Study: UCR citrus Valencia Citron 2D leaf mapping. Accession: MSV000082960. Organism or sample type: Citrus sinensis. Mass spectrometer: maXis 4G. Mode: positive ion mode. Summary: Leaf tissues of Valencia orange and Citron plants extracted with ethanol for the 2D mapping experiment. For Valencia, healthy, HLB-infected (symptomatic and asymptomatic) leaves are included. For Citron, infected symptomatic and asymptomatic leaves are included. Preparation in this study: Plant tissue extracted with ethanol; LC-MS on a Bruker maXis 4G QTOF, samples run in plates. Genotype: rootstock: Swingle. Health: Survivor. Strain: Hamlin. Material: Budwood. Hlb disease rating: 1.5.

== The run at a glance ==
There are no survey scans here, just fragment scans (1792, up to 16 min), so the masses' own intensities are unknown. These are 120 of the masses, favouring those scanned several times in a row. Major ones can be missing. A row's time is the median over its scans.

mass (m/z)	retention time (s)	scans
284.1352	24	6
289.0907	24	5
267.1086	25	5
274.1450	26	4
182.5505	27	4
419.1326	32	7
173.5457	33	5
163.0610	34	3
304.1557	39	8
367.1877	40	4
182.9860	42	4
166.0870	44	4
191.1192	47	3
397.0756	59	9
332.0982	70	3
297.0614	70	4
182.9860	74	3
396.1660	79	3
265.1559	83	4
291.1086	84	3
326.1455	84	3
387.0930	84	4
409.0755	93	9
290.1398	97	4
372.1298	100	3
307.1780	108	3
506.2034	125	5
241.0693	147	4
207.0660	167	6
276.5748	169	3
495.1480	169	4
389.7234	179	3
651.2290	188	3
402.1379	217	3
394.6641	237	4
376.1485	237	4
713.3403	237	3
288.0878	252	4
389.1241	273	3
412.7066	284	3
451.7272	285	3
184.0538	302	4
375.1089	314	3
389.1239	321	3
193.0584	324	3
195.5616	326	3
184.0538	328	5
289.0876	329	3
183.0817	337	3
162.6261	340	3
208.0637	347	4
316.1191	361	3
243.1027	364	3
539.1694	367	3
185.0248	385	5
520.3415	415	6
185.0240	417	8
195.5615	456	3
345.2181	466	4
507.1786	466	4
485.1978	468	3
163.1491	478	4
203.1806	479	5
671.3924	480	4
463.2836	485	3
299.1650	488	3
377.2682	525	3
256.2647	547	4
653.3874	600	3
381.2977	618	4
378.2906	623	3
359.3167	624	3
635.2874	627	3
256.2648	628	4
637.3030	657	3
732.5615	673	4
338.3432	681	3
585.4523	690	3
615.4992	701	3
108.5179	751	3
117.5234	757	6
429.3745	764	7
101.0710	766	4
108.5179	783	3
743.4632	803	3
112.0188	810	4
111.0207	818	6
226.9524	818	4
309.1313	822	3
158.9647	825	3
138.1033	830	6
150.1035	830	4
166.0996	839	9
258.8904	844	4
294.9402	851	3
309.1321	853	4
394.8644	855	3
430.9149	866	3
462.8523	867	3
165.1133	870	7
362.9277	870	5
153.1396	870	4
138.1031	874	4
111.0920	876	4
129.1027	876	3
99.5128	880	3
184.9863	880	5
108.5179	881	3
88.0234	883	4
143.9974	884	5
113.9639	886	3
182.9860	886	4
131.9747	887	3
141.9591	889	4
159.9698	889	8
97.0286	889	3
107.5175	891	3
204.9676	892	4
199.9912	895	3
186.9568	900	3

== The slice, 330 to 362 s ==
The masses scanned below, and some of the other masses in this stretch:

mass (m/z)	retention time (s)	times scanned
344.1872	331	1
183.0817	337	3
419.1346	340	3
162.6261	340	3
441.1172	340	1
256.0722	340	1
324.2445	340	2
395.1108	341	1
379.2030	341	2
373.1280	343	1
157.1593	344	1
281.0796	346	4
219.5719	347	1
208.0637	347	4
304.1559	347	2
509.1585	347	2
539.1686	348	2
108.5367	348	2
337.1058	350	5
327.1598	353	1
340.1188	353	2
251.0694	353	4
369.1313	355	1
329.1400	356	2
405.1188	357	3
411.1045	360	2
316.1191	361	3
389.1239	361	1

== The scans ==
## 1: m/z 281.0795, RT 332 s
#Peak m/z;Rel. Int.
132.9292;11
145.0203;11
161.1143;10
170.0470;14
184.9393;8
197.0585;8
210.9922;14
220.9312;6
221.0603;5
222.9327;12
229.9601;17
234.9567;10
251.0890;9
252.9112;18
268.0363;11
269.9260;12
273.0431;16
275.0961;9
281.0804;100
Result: Tentative composition C15H14NaO4+. Another ion of the same compound would help confirm this. Some main peaks are unassigned, so the spectrum may be mixed.

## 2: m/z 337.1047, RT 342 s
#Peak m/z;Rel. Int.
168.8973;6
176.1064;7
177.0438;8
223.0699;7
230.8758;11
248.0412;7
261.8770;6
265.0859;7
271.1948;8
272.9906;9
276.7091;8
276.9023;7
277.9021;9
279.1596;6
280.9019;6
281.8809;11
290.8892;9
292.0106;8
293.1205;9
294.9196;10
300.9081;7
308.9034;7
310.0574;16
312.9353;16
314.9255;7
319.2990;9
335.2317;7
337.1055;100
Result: Tentative composition C18H18NaO5+. Another ion of the same compound would help confirm this.

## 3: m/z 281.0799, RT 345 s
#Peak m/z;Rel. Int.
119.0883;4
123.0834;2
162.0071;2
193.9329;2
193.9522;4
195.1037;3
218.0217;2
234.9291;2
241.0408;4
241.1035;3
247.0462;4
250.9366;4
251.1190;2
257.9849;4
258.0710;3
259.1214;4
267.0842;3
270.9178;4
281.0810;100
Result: Tentative composition C15H14NaO4+. A better scan would help confirm this.

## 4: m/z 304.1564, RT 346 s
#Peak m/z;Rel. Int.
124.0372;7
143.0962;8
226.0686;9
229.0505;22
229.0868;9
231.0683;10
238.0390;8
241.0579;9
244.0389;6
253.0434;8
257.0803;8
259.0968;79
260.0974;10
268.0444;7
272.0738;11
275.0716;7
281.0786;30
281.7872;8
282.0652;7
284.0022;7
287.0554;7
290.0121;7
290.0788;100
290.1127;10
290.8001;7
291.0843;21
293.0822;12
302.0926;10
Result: Tentative composition C17H22NO4+. A better scan would help confirm this. Some main peaks are unassigned, so the spectrum may be mixed.

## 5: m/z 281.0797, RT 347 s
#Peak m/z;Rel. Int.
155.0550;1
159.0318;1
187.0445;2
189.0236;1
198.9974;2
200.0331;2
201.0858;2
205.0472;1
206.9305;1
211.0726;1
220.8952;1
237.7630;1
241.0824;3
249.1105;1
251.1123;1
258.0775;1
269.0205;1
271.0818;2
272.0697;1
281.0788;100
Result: Tentative composition C15H14NaO4+. A better scan would help confirm this.

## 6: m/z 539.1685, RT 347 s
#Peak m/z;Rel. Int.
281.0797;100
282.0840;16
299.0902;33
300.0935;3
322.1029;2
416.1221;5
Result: Ion formula C30H28NaO8+; adduct and structure open.

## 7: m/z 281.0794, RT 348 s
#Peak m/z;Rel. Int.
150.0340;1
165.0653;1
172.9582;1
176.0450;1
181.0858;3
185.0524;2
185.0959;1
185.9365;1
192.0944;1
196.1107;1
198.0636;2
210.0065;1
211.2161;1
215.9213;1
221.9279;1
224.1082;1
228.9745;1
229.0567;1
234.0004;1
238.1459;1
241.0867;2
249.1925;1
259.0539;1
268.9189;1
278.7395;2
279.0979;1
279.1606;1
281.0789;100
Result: Tentative composition C15H14NaO4+. A better scan would help confirm this.

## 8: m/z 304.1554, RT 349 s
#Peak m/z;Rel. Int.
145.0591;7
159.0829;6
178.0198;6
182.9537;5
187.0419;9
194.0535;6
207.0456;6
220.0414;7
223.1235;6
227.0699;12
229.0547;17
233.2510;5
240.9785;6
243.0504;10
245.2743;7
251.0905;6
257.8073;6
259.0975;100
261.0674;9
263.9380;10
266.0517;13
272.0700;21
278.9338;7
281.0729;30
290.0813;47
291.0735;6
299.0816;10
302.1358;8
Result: Tentative composition C17H22NO4+. A better scan would help confirm this. Some main peaks are unassigned, so the spectrum may be mixed.

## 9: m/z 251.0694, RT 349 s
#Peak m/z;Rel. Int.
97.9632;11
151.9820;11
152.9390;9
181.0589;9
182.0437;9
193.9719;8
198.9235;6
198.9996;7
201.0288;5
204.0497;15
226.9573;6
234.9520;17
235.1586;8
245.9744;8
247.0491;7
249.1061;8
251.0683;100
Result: Tentative composition C14H12NaO3+. Another ion of the same compound would help confirm this.

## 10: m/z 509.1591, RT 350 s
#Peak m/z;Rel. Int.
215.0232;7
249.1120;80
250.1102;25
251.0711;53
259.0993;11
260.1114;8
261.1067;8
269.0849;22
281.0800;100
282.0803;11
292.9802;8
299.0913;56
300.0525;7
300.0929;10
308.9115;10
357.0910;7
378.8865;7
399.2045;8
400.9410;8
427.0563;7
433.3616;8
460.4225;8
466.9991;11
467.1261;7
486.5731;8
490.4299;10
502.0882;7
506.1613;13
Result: C29H26NaO7+; most likely C29H26O7 as [M+Na]+. No structure assigned. A better scan would help confirm this.
Assigned peaks: 251.0711 C16H11O3+; 249.1120 C14H17O4+

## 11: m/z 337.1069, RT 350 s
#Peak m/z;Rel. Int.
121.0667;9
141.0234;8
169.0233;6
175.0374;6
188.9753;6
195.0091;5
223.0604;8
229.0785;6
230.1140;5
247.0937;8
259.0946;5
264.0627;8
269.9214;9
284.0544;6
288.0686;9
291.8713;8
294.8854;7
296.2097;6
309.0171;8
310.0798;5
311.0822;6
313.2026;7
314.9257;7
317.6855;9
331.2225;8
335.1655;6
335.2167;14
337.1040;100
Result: Tentative composition C20H17O5+.

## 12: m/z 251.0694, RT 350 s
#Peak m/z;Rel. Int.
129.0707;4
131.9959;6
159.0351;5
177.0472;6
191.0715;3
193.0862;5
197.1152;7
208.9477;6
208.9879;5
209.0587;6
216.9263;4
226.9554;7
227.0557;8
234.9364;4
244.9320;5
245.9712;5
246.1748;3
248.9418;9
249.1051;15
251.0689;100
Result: Tentative composition C14H12NaO3+. Another ion of the same compound would help confirm this.

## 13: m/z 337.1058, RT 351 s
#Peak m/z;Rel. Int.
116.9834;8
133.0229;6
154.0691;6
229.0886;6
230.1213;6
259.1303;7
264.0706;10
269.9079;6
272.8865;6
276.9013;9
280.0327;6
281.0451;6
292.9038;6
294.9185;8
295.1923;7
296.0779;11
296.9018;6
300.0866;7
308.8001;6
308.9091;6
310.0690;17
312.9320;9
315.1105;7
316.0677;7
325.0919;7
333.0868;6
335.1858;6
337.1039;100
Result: Tentative composition C18H18NaO5+. Another ion of the same compound would help confirm this.

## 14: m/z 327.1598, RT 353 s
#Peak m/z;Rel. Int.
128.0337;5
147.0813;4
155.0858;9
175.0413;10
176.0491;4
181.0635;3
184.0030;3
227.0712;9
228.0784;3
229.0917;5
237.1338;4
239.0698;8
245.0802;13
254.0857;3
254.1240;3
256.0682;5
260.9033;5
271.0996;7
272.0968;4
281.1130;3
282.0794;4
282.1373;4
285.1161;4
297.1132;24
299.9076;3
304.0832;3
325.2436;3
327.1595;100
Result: C20H23O4+; most likely C20H22O4 as [M+H]+. No structure assigned.

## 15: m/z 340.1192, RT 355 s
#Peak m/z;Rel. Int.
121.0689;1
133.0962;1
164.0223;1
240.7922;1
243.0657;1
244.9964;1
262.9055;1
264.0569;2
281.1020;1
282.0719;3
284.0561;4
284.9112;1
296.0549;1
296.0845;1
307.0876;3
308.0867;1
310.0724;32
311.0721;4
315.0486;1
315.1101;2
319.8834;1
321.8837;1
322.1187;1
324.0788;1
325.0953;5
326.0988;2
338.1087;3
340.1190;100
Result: Tentative composition C19H18NO5+. A better scan would help confirm this.
Assigned peaks: 340.1190 C19H18NO5+ precursor; 310.0724 C17H12NO5+; 284.0561 C15H10NO5+

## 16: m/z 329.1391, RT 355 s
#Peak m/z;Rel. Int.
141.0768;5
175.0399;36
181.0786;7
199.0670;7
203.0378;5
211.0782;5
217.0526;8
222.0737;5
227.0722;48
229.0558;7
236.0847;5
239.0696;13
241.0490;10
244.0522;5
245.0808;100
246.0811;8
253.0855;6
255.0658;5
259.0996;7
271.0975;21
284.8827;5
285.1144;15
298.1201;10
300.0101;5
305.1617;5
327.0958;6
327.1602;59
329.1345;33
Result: Ion formula C19H21O5+; adduct and structure open. Likely class: Coumarins and derivatives.
Assigned peaks: 329.1345 C19H21O5+ precursor; 285.1144 C17H17O4+; 271.0975 C16H15O4+; 255.0658 C15H11O4+; 253.0855 C16H13O3+; 245.0808 C14H13O4+; 241.0490 C14H9O4+; 239.0696 C15H11O3+; 227.0722 C14H11O3+; 175.0399 C10H7O3+

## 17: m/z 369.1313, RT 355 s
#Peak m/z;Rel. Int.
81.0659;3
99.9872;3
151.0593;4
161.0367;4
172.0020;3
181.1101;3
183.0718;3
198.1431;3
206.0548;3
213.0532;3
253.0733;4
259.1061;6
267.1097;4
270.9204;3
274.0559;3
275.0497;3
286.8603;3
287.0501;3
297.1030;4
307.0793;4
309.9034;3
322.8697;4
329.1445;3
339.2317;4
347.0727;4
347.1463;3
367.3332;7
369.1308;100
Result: Tentative composition C19H22NaO6+. A better scan would help confirm this.

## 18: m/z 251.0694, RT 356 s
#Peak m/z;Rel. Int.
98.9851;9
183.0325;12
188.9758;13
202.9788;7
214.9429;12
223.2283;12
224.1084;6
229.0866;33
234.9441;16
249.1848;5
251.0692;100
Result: Tentative composition C14H12NaO3+. Another ion of the same compound would help confirm this.

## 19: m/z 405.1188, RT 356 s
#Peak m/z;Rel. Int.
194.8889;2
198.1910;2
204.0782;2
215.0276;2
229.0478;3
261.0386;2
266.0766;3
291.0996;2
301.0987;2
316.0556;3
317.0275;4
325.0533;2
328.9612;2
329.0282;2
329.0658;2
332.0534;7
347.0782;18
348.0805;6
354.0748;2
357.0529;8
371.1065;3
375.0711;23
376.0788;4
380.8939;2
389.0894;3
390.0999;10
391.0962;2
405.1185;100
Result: C20H21O9+; most likely C20H20O9 as [M+H]+. No structure assigned.
Assigned peaks: 405.1185 C20H21O9+ precursor; 389.0894 C19H17O9+; 375.0711 C18H15O9+; 347.0782 C17H15O8+; 329.0658 C17H13O7+; 325.0533 C14H13O9+; 317.0275 C15H9O8+; 291.0996 C19H15O3+; 261.0386 C13H9O6+; 229.0478 C13H9O4+
Candidates for C20H20O9 [M+H]+, with the chance of each: 14% 5,4'-Dihydroxy-3,6,7,8,3'-pentamethoxyflavone, COc1cc(-c2oc3c(OC)c(OC)c(OC)c(O)c3c(=O)c2OC)ccc1O; 4% 5,3'-dihydroxy-3,6,7,8,4'-pentamethoxyflavone, COc1ccc(-c2oc3c(OC)c(OC)c(OC)c(O)c3c(=O)c2OC)cc1O; 3% Apuleirin, COc1cc2oc(-c3cc(O)c(OC)c(OC)c3)c(OC)c(=O)c2c(OC)c1O; 79% none of these

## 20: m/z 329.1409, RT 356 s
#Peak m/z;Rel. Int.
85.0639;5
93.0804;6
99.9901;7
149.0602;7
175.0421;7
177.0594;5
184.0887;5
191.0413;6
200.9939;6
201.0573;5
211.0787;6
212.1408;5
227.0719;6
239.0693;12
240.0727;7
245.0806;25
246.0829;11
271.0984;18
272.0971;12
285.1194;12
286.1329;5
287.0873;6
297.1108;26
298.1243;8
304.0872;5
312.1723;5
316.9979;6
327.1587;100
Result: Ion formula C19H21O5+; adduct and structure open. A better scan would help confirm this. Some main peaks are unassigned, so the spectrum may be mixed.

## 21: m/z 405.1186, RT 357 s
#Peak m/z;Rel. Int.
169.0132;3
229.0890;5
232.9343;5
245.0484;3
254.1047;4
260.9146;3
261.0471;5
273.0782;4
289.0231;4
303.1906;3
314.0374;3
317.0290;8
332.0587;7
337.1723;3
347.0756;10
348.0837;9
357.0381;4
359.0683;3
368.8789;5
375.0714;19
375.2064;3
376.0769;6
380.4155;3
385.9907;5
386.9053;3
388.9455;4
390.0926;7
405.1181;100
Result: C20H21O9+; most likely C20H20O9 as [M+H]+. No structure assigned.

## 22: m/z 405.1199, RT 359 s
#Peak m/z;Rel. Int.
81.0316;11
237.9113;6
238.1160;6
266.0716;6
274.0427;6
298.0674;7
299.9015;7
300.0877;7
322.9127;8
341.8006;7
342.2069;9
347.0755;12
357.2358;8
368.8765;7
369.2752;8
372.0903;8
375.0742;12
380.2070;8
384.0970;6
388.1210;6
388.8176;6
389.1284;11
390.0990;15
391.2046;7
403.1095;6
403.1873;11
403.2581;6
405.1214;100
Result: Tentative composition C20H21O9+. A better scan would help confirm this.

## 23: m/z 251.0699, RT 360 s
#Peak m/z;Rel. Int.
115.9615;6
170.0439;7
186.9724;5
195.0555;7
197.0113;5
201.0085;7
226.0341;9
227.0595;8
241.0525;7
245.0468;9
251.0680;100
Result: Ion formula C14H12NaO3+; adduct and structure open. Another ion of the same compound would help confirm this.

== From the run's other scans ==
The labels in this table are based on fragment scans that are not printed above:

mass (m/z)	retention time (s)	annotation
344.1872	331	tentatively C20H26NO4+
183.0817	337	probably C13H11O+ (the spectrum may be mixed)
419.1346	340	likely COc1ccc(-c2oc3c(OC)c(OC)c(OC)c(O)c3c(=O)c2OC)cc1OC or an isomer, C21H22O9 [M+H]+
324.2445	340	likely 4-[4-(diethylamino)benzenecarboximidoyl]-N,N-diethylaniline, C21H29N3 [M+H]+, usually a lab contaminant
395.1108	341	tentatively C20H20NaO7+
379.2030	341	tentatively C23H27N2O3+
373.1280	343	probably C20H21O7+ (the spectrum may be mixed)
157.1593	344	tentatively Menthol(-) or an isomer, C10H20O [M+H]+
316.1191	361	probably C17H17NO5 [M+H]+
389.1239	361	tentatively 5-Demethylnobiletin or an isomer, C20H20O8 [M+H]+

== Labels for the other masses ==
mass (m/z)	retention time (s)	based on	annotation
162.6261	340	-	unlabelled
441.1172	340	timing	probably [M+Na]+ of the molecule that gives 419.1346 (C21H22O9)
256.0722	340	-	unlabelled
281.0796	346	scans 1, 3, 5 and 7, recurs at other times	tentatively C15H14NaO4+ (the spectrum may be mixed) (perhaps background, or a peak's tail)
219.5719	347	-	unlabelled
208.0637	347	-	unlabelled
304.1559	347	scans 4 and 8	tentatively C17H22NO4+ (the spectrum may be mixed)
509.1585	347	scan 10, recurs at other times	probably C29H26O7 [M+Na]+ (perhaps background, or a peak's tail)
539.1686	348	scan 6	C30H28NaO8+
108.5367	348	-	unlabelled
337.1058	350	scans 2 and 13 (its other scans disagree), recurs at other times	tentatively C18H18NaO5+ (perhaps background, or a peak's tail)
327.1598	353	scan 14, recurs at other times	probably C20H22O4 [M+H]+ (perhaps background, or a peak's tail)
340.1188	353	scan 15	tentatively C19H18NO5+
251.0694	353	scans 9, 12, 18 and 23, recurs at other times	tentatively C14H12NaO3+ (perhaps background, or a peak's tail)
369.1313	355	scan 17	tentatively C19H22NaO6+
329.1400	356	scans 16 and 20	C19H21O5+
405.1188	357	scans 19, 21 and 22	probably C20H20O9 [M+H]+
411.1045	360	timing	probably [M+Na]+ of the molecule that gives 389.1239 (tentatively 5-Demethylnobiletin or an isomer)

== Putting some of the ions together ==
- At 340 s, 2 masses probably come from one molecule, likely COc1ccc(-c2oc3c(OC)c(OC)c(OC)c(O)c3c(=O)c2OC)cc1OC or an isomer (C21H22O9): 419.1346 [M+H]+ and 441.1172 [M+Na]+.
- At 361 s, 2 masses probably come from one molecule, tentatively 5-Demethylnobiletin or an isomer (C20H20O8): 389.1239 [M+H]+ and 411.1045 [M+Na]+.